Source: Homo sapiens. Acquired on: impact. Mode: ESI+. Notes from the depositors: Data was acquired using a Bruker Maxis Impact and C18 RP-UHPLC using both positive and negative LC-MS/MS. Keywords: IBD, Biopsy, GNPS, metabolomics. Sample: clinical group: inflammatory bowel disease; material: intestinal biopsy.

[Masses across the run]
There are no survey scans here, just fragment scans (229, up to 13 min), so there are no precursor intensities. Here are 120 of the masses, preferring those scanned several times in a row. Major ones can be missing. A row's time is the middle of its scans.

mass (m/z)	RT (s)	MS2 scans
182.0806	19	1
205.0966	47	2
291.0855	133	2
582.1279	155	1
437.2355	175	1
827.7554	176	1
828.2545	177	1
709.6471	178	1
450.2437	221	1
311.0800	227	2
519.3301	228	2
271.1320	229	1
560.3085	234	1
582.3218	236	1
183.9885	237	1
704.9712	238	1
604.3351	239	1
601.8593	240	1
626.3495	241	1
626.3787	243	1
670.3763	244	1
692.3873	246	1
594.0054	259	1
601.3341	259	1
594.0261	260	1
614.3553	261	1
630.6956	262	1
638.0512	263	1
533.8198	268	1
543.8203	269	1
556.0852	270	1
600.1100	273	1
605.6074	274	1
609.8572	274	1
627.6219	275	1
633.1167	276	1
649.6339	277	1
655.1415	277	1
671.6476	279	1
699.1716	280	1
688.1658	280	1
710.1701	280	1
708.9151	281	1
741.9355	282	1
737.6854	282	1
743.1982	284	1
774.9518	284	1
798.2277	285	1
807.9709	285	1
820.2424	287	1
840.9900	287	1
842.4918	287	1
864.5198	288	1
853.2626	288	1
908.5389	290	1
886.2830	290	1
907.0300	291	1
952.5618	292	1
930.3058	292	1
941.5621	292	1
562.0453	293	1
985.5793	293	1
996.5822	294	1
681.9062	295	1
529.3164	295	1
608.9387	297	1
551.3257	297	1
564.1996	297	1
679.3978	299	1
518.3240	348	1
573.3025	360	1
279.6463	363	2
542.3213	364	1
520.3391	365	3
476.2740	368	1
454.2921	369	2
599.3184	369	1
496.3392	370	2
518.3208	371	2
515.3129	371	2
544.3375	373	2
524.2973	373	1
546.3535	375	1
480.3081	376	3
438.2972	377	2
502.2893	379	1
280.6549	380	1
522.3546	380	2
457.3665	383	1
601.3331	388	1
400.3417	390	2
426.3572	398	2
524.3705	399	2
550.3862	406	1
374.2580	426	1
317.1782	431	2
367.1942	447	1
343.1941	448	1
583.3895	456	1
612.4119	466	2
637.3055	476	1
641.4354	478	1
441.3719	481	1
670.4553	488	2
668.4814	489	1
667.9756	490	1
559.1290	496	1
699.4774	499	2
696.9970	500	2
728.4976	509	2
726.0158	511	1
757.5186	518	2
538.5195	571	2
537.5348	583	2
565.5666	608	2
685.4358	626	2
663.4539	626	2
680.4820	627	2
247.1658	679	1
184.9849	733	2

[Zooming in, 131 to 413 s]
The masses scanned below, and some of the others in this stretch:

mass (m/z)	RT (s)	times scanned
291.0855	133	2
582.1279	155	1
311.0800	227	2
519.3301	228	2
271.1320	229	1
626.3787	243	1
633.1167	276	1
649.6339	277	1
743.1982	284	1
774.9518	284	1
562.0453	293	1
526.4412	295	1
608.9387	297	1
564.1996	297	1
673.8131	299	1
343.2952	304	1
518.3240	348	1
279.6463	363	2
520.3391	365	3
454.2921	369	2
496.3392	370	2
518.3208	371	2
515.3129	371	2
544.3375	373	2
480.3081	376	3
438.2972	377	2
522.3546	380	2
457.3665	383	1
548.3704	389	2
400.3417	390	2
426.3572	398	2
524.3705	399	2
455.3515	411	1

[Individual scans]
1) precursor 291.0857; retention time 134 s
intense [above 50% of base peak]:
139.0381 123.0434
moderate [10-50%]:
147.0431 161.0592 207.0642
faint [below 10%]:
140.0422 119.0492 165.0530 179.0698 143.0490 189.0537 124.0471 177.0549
epicatechin, C15H14O6, [M+H]+, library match (level 2). SMILES Oc1cc(O)cc2c1CC(O)C(c1ccc(O)c(O)c1)O2 The isomer 3`,4,4`,5,7-Pentahydroxyflavan (Oc1cc(O)c2c(c1)OC(c1ccc(O)c(O)c1)CC2O) fits about as well. Belongs to Phenylpropanoids and polyketides > Flavonoids.
Peaks:
  119.0492 = C8H7O+
  123.0434 = C7H7O2+
  139.0381 = C7H7O3+
  143.0490 = C10H7O+
  147.0431 = C9H7O2+
  161.0592 = C10H9O2+
  177.0549 = C10H9O3+
  179.0698 = C10H11O3+
  189.0537 = C11H9O3+
  207.0642 = C11H11O4+ (C4H4O2 lost)

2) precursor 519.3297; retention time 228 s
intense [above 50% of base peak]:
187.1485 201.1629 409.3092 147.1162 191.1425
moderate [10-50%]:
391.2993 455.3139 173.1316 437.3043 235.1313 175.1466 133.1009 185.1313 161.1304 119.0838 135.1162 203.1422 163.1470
[M+H]+ of C30H46O7; a weak lead is CC1(C)CCC2(C(=O)O)CCC3(C)C(=CCC4C5(C)CC(O)C(O)C(C)(C(=O)O)C5CCC43C)C2C1O or something close to it. Likely class: Prenol lipids.
Peaks:
  135.1162 = C10H15+
  147.1162 = C11H15+
  163.1470 = C12H19+
  173.1316 = C13H17+
  185.1313 = C14H17+
  187.1485 = C14H19+
  191.1425 = C13H19O+
  201.1629 = C15H21+
  203.1422 = C14H19O+
  235.1313 = C14H19O3+
  391.2993 = C28H39O+
  409.3092 = C28H41O2+
  437.3043 = C29H41O3+
  455.3139 = C29H43O4+ (CH2O2 + H2O lost)

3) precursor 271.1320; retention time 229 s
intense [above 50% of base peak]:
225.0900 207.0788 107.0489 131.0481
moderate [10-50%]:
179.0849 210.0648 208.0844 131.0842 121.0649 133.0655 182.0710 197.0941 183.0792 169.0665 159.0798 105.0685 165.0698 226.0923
Likely formula C17H18O3 ([M+H]+, ion C17H19O3+).
Peaks:
  107.0489 = C7H7O+
  121.0649 = C8H9O+
  131.0481 = C9H7O+
  131.0842 = C10H11+
  159.0798 = C11H11O+
  165.0698 = C13H9+
  179.0849 = C14H11+ (C3H8O3 lost)
  183.0792 = C13H11O+ (C4H8O2 lost)
  225.0900 = C15H13O2+ (C2H6O lost)

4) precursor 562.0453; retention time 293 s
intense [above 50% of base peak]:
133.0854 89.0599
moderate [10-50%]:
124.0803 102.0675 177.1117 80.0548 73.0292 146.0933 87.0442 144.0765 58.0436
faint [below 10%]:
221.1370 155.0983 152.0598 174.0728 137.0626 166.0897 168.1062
By mass alone: 89.0599 C4H9O2+, 87.0442 C4H7O2+. Formula: undetermined. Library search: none.

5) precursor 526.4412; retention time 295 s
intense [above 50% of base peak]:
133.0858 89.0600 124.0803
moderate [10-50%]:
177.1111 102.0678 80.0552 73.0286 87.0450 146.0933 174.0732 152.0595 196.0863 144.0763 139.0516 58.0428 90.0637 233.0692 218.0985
By mass alone: 89.0600 C4H9O2+, 73.0286 C3H5O2+. Formula: undetermined. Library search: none.

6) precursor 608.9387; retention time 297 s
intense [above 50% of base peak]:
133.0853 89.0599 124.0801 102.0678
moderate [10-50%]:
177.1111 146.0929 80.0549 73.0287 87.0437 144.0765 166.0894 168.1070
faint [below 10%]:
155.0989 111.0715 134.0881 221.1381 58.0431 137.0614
By mass alone: 89.0599 C4H9O2+, 87.0437 C4H7O2+, 73.0287 C3H5O2+. Formula: undetermined. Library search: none.

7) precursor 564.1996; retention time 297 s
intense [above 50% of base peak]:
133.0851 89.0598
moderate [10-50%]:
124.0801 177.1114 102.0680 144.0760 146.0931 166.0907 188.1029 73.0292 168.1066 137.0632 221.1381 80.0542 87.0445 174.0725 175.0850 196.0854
By mass alone: 89.0598 C4H9O2+. Formula: undetermined. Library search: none.

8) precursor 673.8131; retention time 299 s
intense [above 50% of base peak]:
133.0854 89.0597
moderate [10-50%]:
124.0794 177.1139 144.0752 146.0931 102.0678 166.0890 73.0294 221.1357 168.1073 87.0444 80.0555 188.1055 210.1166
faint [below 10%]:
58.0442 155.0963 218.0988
By mass alone: 89.0597 C4H9O2+, 87.0444 C4H7O2+. Formula: undetermined. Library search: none.

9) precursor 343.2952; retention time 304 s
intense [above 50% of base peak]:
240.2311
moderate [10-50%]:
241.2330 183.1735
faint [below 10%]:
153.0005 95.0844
The ion is C19H39N2O3+. Likely class: Carboxylic acids and derivatives.
Peaks:
  95.0844 = C7H11+
  183.1735 = C12H23O+
  240.2311 = C15H30NO+

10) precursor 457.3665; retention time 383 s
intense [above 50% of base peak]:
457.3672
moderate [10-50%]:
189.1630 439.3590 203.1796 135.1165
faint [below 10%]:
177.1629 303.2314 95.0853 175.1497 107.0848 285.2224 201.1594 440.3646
The ion is C30H49O3+.
Peaks:
  95.0853 = C7H11+
  107.0848 = C8H11+
  135.1165 = C10H15+
  177.1629 = C13H21+
  189.1630 = C14H21+
  203.1796 = C15H23+
  303.2314 = C20H31O2+
  457.3672 = C30H49O3+ precursor
Possible structures for C30H48O3 [M+H]+ (probability):
  0.23 Katonic acid, CC1(C(=O)O)CCC2(C)CCC3(C)C(=CCC4C5(C)CCC(O)C(C)(C)C5CCC43C)C2C1
  0.10 Oleanolic acid, CC1(C)CCC2(C(=O)O)CCC3(C)C(=CCC4C5(C)CCC(O)C(C)(C)C5CCC43C)C2C1
  0.04 COC(=O)C12CCC(C)C(C)C1C1=CCC3C4(C)CCC(O)C(C)C4CCC3(C)C1(C)CC2
  0.03 CC(=O)C1CCC2(C(C)=O)CCC3(C)C(CCC4C5(C)CCC(O)C(C)(C)C5CCC43C)C12
  0.60 not listed

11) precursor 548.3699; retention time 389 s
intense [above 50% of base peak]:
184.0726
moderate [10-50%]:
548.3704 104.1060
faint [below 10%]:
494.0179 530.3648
A weak lead: LPC 20:2, C28H54NO7P, [M+H]+.
Peaks:
  104.1060 = C5H14NO+
  184.0726 = C5H15NO4P+
  548.3704 = C28H55NO7P+ precursor

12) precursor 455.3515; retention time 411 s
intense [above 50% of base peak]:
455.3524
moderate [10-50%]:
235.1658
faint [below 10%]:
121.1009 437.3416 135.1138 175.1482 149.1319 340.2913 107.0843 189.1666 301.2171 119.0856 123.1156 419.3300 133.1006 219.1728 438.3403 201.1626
The ion is C30H47O3+.
Peaks:
  107.0843 = C8H11+
  119.0856 = C9H11+
  121.1009 = C9H13+
  123.1156 = C9H15+
  149.1319 = C11H17+
  175.1482 = C13H19+
  201.1626 = C15H21+
  219.1728 = C15H23O+
  419.3300 = C30H43O+ (2 H2O lost)
  437.3416 = C30H45O2+ (H2O lost)
  455.3524 = C30H47O3+ precursor
Possible structures for C30H46O3 [M+H]+ (probability):
  0.10 Abruslactone A, CC12CC(OC1=O)C1(C)CCC3(C)C(=CCC4C5(C)CCC(O)C(C)(C)C5CCC43C)C1C2
  0.90 not listed

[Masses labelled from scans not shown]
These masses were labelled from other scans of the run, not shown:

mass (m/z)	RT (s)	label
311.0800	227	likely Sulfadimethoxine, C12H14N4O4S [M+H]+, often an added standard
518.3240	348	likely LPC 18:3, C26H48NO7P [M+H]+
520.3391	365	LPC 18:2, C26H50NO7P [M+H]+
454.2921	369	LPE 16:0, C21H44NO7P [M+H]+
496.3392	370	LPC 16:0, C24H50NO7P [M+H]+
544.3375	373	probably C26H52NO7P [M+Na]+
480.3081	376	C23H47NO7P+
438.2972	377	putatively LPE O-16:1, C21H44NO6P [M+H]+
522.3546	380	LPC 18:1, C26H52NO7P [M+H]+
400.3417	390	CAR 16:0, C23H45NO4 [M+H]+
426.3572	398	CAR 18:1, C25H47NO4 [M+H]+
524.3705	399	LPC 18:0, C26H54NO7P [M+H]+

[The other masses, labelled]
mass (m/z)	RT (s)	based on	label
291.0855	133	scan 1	putatively epicatechin or an isomer, C15H14O6 [M+H]+
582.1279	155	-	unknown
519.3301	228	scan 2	tentatively CC1(C)CCC2(C(=O)O)CCC3(C)C(=CCC4C5(C)CC(O)C(O)C(C)(C(=O)O)C5CCC43C)C2C1O or an isomer, C30H46O7 [M+H]+
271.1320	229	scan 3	probably C17H18O3 [M+H]+
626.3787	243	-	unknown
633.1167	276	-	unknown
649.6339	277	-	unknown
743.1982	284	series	probably a PEG-type polymer or detergent, in a series with steps of C2H4O
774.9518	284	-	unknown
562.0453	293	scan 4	unknown
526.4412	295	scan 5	unknown
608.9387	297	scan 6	unknown
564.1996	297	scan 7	unknown
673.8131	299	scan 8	unknown
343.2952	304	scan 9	C19H39N2O3+
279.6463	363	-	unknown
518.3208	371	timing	probably [M+Na]+ of the molecule that gives 496.3392 (LPC 16:0)
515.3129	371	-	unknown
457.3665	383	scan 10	C30H49O3+
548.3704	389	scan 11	tentatively LPC 20:2, C28H54NO7P [M+H]+
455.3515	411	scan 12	C30H47O3+

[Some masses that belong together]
- At 370 s, 2 masses probably come from one molecule, LPC 16:0 (C24H50NO7P): 496.3392 [M+H]+ and 518.3208 [M+Na]+.